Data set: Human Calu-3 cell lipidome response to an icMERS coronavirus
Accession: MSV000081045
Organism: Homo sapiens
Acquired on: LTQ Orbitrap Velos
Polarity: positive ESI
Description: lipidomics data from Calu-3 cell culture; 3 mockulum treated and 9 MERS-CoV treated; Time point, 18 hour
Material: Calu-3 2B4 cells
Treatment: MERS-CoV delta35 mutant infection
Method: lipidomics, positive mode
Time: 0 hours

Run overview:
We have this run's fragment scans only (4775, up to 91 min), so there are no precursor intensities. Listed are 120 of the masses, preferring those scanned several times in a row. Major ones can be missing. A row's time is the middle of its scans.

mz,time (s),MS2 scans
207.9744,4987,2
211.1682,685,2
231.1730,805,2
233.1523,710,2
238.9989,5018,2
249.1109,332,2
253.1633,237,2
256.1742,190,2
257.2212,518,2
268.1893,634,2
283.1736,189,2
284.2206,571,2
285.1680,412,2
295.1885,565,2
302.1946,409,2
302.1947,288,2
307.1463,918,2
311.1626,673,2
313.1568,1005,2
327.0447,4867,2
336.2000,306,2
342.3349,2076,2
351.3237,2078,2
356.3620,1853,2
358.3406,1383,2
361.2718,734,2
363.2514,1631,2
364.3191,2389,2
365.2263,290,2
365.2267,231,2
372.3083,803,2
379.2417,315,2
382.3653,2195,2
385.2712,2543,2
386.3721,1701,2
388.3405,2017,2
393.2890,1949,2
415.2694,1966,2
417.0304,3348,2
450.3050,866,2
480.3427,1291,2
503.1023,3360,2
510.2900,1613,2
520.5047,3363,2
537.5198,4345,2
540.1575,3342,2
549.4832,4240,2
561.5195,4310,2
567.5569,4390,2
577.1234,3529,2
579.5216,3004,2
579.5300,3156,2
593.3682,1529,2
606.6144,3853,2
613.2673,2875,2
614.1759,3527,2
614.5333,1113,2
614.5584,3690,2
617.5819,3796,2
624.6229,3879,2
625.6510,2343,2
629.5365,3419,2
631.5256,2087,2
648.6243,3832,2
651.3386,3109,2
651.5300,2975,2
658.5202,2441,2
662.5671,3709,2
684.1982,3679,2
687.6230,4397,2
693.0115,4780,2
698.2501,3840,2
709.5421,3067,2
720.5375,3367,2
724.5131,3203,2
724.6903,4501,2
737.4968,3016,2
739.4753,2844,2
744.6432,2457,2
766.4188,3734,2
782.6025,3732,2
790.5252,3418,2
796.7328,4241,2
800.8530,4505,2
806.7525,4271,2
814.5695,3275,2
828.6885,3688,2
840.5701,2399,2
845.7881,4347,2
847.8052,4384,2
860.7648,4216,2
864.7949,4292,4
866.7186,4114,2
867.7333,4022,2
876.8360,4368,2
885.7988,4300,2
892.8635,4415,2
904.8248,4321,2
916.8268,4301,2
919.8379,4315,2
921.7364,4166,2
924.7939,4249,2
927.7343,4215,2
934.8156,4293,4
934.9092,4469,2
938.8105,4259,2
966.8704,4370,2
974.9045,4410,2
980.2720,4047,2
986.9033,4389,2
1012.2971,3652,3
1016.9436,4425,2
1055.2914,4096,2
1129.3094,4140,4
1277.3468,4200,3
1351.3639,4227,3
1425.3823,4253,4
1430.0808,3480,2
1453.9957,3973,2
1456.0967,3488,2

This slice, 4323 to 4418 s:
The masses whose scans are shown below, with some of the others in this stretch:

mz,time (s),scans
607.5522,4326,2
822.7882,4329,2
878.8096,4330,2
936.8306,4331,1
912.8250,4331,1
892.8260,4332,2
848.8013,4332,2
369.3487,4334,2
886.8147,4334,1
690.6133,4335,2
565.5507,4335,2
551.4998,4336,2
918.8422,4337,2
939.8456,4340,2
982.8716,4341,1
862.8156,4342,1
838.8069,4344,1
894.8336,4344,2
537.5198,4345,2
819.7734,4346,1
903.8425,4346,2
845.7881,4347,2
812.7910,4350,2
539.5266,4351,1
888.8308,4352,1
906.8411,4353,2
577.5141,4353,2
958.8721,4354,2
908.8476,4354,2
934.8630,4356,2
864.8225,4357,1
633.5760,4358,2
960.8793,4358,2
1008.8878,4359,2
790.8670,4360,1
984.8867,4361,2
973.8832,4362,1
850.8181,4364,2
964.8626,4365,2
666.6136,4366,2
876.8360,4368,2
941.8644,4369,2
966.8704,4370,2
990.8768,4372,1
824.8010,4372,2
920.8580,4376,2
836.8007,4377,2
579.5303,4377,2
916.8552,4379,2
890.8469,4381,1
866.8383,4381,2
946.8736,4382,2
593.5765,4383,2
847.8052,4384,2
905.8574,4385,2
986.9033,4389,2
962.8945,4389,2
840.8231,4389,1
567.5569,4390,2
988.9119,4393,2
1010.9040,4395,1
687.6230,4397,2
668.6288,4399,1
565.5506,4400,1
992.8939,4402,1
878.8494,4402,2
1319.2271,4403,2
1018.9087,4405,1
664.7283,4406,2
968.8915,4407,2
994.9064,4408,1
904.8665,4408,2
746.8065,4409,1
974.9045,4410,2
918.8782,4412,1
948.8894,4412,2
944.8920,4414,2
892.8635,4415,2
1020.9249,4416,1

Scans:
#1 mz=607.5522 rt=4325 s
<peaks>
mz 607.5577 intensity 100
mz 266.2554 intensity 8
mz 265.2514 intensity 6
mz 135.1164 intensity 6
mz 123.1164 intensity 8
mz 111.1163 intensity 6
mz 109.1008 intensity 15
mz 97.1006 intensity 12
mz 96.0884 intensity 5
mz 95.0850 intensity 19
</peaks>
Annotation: Low-mass fragments fit 135.1164 C10H15+, 123.1164 C9H15+, 111.1163 C8H15+, 109.1008 C8H13+, 97.1006 C7H13+, 95.0850 C7H11+. Tentative formulas, best first: C41H71N2O+ 0.18. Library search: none.

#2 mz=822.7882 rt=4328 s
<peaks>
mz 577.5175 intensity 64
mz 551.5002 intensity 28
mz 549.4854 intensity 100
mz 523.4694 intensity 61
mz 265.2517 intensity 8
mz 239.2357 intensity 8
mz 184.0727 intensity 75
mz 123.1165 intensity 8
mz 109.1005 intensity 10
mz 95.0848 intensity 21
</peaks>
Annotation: Low-mass fragments fit 123.1165 C9H15+, 109.1005 C8H13+, 95.0848 C7H11+. No confident formula. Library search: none.

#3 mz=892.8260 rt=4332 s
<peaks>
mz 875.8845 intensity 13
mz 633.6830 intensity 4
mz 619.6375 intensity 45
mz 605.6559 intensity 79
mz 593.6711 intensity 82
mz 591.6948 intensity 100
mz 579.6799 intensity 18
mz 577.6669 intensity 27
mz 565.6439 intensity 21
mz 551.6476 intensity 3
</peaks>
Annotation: Tentative composition C56H110NO6+.

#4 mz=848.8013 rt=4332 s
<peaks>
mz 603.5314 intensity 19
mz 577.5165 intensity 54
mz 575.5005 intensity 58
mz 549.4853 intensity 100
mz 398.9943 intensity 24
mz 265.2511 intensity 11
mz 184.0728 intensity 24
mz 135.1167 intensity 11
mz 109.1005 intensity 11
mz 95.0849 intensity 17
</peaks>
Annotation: Tentative composition C54H106NO5+.
Assigned peaks: 95.0849: C7H11+ | 109.1005: C8H13+ | 135.1167: C10H15+ | 265.2511: C18H33O+ | 549.4853: C35H65O4+ | 577.5165: C37H69O4+

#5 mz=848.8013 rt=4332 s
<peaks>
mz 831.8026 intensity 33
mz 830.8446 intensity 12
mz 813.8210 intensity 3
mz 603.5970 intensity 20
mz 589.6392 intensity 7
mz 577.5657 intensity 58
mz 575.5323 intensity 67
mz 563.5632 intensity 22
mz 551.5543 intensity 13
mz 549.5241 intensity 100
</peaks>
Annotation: Tentative composition C54H106NO5+.

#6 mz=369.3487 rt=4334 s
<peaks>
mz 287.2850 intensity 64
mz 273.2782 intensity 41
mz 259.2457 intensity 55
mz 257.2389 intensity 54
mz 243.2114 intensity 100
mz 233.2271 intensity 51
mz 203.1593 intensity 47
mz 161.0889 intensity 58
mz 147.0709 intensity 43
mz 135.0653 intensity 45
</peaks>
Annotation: Tentative composition C27H45+. A better scan would help confirm this. Much of the strong signal is not assigned to this ion.

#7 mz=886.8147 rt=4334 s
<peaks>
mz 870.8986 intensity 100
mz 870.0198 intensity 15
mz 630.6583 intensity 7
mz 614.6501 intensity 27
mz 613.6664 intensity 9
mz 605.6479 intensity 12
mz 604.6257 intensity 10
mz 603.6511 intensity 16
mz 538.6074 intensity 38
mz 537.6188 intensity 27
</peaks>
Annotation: Tentative composition C57H108NO5+. A better scan would help confirm this.

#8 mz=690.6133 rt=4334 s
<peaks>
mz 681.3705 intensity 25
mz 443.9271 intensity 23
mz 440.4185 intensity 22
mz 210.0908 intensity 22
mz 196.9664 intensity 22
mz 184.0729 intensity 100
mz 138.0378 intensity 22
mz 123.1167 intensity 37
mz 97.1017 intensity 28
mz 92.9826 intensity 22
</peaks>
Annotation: Low-mass fragments fit 123.1167 C9H15+, 97.1017 C7H13+. No confident formula. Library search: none.

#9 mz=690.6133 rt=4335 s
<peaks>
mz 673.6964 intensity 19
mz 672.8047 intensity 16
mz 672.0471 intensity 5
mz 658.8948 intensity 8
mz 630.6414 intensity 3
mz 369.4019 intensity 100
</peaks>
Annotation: Tentative composition C47H80NO2+. A better scan would help confirm this. Much of the strong signal is not assigned to this ion.

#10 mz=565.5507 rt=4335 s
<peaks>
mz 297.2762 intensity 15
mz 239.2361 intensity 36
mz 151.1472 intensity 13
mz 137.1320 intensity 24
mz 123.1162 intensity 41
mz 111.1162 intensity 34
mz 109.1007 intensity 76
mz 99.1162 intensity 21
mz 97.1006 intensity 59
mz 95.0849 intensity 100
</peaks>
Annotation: Tentative formulas, best first: C37H73O3+ 0.75. Top candidate: [M+H]+ of C37H72O3. Assuming C37H73O3+: assigned ions: 239.2361 C16H31O+, 151.1472 C11H19+, 137.1320 C10H17+, 123.1162 C9H15+, 111.1162 C8H15+, 109.1007 C8H13+, 99.1162 C7H15+, 97.1006 C7H13+, 95.0849 C7H11+. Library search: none.

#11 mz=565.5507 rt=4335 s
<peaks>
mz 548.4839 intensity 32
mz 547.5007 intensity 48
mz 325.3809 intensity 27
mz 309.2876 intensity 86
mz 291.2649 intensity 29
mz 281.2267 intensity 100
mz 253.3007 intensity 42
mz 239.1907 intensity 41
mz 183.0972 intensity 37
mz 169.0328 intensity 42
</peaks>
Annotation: No confident formula. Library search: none.

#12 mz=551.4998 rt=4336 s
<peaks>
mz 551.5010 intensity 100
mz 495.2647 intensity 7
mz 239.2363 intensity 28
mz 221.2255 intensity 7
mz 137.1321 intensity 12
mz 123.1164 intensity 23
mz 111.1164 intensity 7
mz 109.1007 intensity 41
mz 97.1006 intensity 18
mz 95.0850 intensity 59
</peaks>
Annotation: The ion is C35H67O4+. Class: Glycerolipids.
Assigned peaks: 95.0850: C7H11+ | 97.1006: C7H13+ | 109.1007: C8H13+ | 111.1164: C8H15+ | 123.1164: C9H15+ | 137.1321: C10H17+ | 221.2255: C16H29+ | 239.2363: C16H31O+ | 551.5010: C35H67O4+ precursor

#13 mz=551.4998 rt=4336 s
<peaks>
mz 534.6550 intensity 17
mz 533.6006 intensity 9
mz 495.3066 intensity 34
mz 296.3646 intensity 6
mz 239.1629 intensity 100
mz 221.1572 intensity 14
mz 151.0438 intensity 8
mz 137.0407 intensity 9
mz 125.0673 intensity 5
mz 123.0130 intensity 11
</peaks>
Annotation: The ion is C35H67O4+. Class: Glycerolipids. A better scan would help confirm this.
Assigned peaks: 239.1629: C14H23O3+

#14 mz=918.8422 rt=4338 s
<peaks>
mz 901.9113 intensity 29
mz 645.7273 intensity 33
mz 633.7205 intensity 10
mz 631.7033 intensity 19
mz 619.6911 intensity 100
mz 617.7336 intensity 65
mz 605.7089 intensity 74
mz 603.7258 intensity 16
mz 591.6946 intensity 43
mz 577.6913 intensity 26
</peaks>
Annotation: The ion is C58H112NO6+. A better scan would help confirm this.

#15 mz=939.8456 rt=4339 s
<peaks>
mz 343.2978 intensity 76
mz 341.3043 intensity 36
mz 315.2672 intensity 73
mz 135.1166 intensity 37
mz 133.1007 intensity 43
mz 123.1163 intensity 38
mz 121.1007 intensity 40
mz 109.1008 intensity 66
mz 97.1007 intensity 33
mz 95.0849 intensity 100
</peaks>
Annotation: Low-mass fragments fit 135.1166 C10H15+, 133.1007 C10H13+, 123.1163 C9H15+, 121.1007 C9H13+, 109.1008 C8H13+, 97.1007 C7H13+, 95.0849 C7H11+. No confident formula. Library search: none.

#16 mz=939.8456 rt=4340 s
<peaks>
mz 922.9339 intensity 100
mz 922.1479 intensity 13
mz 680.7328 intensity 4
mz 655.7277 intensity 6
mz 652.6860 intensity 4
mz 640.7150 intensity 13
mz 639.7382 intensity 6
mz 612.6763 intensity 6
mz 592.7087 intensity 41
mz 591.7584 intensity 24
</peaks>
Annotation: Tentative composition C60H111N2O5+. This ion alone may not settle the call. Much of the strong signal is not assigned to this ion.

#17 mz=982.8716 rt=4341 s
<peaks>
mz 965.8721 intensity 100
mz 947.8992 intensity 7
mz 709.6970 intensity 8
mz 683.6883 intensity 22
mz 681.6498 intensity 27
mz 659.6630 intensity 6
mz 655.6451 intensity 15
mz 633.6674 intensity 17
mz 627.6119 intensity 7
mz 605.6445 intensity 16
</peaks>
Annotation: Tentative composition C63H116NO6+. Class: Glycerolipids.
Assigned peaks: 681.6498: C47H85O2+ | 683.6883: C44H91O4+ | 965.8721: C63H115NO5+•

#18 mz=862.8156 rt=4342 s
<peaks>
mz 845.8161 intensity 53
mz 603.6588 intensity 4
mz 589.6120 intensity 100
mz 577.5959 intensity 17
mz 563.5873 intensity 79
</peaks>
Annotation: Tentative composition C55H108NO5+. A better scan would help confirm this.

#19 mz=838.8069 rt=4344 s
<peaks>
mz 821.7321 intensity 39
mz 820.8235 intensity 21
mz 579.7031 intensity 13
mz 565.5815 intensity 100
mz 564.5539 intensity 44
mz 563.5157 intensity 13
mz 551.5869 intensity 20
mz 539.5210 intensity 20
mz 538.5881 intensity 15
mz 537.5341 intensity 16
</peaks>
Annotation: Tentative composition C53H106NO5+. What was isolated is the M+2 isotope of that ion.

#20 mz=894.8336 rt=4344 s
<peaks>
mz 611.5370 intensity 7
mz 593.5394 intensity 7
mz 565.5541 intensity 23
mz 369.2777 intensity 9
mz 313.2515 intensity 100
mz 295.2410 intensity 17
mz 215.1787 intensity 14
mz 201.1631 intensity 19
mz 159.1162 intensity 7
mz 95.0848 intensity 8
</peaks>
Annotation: Tentative composition C56H110NO6+.

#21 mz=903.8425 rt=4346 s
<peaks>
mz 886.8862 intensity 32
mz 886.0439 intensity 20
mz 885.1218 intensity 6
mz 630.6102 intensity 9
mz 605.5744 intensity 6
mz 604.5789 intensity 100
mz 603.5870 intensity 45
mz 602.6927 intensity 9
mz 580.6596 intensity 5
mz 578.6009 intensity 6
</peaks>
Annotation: Tentative composition C57H111N2O5+. This ion alone may not settle the call.

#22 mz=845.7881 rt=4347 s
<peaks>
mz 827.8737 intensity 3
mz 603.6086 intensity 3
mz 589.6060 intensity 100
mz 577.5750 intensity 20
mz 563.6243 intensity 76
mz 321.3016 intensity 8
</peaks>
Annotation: Tentative composition C55H105O5+. A better scan would help confirm this. Much of the strong signal is not assigned to this ion.

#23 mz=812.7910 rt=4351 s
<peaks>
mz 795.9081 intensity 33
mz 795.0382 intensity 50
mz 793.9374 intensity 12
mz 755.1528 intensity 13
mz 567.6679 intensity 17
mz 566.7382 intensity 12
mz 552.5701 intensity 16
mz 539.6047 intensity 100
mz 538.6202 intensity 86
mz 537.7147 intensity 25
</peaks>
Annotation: Tentative composition C51H104NO5+. What was isolated is the M+2 isotope of that ion.

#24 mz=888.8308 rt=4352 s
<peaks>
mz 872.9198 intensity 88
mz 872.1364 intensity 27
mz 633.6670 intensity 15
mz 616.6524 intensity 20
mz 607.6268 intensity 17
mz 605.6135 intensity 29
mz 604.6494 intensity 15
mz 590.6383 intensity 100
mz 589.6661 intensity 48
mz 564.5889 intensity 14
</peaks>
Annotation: Tentative composition C57H110NO5+. A better scan would help confirm this.

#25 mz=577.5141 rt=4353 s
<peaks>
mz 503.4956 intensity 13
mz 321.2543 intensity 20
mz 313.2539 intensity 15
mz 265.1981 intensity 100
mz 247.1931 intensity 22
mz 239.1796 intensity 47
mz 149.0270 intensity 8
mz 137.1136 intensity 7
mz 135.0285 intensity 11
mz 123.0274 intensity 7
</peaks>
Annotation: Tentative composition C37H69O4+. A better scan would help confirm this.

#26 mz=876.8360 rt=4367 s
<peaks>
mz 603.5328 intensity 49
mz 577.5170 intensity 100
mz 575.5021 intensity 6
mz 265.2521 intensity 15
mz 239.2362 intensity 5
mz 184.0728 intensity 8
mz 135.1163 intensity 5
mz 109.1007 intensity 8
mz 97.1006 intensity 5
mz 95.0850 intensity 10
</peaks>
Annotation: Low-mass fragments fit 135.1163 C10H15+, 109.1007 C8H13+, 97.1006 C7H13+, 95.0850 C7H11+. No confident formula. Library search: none.

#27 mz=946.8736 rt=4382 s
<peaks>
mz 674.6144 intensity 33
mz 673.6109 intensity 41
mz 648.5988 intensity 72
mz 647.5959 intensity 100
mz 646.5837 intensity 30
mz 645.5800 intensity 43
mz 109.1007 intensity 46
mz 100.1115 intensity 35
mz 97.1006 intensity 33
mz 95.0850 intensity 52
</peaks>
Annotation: The ion is C60H116NO6+. Class: Glycerolipids.
Assigned peaks: 95.0850: C7H11+ | 97.1006: C7H13+ | 109.1007: C8H13+ | 645.5800: C42H77O4+ | 647.5959: C42H79O4+ | 673.6109: C44H81O4+

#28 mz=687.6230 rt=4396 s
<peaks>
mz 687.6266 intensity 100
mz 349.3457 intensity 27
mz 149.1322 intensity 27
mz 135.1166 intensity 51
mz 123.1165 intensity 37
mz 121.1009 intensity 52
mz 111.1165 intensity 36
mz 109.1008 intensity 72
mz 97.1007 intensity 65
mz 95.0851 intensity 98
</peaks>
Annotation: Tentative composition C45H83O4+.
Assigned peaks: 95.0851: C7H11+ | 97.1007: C7H13+ | 109.1008: C8H13+ | 111.1165: C8H15+ | 121.1009: C9H13+ | 123.1165: C9H15+ | 135.1166: C10H15+ | 149.1322: C11H17+ | 349.3457: C24H45O+ | 687.6266: C45H83O4+ precursor

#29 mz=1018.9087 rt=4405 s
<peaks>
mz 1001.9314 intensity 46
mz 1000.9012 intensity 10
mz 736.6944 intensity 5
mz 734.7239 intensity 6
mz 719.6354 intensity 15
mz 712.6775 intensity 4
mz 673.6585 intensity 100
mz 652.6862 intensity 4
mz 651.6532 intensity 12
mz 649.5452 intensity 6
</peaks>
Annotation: Tentative composition C67H120NO5+. A better scan would help confirm this.

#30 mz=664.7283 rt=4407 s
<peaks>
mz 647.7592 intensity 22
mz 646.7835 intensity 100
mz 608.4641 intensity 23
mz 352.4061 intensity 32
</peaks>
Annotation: Likely inorganic or metal-containing ion.

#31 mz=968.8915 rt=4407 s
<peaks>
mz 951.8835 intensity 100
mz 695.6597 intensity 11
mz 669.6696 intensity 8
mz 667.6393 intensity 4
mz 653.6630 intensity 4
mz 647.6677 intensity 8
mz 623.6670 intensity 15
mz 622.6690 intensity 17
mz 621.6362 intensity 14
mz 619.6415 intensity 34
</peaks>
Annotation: Tentative composition C63H118NO5+. A better scan would help confirm this.

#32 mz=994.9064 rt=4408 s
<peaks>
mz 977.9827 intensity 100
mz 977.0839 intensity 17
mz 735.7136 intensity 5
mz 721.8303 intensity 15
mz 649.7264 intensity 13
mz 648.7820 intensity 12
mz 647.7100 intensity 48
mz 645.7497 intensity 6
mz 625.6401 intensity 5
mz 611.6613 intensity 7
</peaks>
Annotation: Tentative composition C65H120NO5+. This ion alone may not settle the call.

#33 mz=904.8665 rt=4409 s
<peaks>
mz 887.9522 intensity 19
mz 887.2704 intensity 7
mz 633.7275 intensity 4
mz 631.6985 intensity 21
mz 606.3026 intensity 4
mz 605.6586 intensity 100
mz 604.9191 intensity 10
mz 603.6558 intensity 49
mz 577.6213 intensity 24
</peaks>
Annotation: Tentative composition C58H114NO5+. A better scan would help confirm this.
Assigned peaks: 605.6586: C42H85O+

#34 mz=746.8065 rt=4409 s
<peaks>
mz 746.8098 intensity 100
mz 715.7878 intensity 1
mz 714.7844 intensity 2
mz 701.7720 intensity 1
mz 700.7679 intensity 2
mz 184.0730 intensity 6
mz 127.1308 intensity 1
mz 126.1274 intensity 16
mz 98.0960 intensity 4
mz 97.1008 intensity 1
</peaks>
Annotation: Mass differences fit CH4O to 714.7844, C2H6O to 700.7679. Low-mass fragments fit 126.1274 C8H16N+, 98.0960 C6H12N+. No confident formula. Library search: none.

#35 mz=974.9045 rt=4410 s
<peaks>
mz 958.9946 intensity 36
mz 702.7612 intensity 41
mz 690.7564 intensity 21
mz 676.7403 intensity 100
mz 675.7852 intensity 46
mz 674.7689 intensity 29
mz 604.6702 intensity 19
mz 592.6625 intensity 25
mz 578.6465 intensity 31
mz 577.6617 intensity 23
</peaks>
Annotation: The ion is C62H120NO6+. A better scan would help confirm this.

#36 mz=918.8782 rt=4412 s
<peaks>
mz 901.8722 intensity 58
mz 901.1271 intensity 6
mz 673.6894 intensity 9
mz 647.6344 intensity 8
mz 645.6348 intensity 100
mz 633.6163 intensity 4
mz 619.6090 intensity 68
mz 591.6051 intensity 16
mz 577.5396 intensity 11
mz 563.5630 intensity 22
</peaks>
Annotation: Tentative composition C59H116NO5+.

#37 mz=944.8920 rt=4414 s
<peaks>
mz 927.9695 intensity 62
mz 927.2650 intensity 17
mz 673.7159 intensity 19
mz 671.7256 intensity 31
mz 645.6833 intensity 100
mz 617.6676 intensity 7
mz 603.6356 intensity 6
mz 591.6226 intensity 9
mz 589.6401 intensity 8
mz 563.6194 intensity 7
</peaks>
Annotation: Tentative composition C61H118NO5+. A better scan would help confirm this.

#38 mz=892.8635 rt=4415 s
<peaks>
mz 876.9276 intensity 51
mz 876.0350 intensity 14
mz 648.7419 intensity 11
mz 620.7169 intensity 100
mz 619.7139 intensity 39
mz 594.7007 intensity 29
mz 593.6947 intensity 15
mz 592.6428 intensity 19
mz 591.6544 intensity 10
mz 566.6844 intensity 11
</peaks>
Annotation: Tentative composition C57H114NO5+.

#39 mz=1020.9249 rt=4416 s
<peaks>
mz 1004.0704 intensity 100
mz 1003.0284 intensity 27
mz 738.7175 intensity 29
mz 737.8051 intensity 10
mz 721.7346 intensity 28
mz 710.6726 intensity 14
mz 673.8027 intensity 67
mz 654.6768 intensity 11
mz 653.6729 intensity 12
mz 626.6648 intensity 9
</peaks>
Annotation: Tentative composition C67H122NO5+. A better scan would help confirm this.

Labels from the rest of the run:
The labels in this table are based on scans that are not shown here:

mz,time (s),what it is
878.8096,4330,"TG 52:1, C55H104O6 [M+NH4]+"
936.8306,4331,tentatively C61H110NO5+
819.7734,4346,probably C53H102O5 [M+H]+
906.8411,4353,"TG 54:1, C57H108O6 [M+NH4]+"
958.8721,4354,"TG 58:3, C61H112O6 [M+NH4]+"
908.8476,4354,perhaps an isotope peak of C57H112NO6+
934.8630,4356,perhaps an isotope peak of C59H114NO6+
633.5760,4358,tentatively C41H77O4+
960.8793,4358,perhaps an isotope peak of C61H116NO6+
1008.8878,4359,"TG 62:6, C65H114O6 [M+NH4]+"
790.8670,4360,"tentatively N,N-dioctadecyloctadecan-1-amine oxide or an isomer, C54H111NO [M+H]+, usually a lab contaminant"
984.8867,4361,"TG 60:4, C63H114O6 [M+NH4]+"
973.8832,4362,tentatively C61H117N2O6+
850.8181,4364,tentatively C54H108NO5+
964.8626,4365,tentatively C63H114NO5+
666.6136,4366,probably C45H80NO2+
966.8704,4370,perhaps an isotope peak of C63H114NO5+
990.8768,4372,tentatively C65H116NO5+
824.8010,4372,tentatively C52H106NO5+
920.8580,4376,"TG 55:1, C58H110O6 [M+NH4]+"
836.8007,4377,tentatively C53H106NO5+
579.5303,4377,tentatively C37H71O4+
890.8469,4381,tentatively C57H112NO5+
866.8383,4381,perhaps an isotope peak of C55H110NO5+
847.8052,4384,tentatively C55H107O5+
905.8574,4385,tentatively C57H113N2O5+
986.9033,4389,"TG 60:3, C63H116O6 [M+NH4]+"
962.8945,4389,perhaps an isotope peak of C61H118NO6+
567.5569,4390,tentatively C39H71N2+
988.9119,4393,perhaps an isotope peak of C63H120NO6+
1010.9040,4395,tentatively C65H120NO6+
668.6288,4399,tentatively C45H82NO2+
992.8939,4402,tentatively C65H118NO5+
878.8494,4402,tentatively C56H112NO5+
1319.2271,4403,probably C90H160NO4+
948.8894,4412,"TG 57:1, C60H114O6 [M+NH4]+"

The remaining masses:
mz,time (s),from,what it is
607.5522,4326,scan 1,not assigned
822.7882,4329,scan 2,not assigned
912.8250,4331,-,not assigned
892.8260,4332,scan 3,tentatively C56H110NO6+
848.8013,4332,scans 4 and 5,tentatively C54H106NO5+
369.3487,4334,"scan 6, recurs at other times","tentatively C27H45+ (the spectrum may be mixed) (perhaps background, or a peak's tail)"
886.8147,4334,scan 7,tentatively C57H108NO5+
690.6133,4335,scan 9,tentatively C47H80NO2+ (the spectrum may be mixed)
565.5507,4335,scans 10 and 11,not assigned
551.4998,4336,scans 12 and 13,C35H67O4+
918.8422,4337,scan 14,probably C58H112NO6+
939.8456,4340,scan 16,tentatively C60H111N2O5+ (the spectrum may be mixed)
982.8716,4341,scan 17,tentatively C63H116NO6+
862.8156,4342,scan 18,tentatively C55H108NO5+
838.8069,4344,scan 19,perhaps an isotope peak of C53H106NO5+
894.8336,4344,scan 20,perhaps an isotope peak of C56H110NO6+
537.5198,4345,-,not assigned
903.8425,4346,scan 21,tentatively C57H111N2O5+
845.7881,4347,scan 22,tentatively C55H105O5+ (the spectrum may be mixed)
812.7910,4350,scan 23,perhaps an isotope peak of C51H104NO5+
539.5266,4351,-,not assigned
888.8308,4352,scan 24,tentatively C57H110NO5+
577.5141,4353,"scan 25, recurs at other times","tentatively C37H69O4+ (perhaps background, or a peak's tail)"
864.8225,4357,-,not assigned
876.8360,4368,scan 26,not assigned
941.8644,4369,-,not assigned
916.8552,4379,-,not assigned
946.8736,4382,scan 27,C60H116NO6+
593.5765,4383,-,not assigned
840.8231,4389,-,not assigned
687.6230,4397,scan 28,tentatively C45H83O4+
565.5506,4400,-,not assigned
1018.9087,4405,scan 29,tentatively C67H120NO5+
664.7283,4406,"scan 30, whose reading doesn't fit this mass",not assigned
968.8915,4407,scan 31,tentatively C63H118NO5+
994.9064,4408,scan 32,tentatively C65H120NO5+
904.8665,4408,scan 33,tentatively C58H114NO5+
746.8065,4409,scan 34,not assigned
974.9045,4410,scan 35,probably C62H120NO6+
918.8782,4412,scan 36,tentatively C59H116NO5+
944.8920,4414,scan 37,tentatively C61H118NO5+
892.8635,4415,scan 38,tentatively C57H114NO5+
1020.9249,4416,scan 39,tentatively C67H122NO5+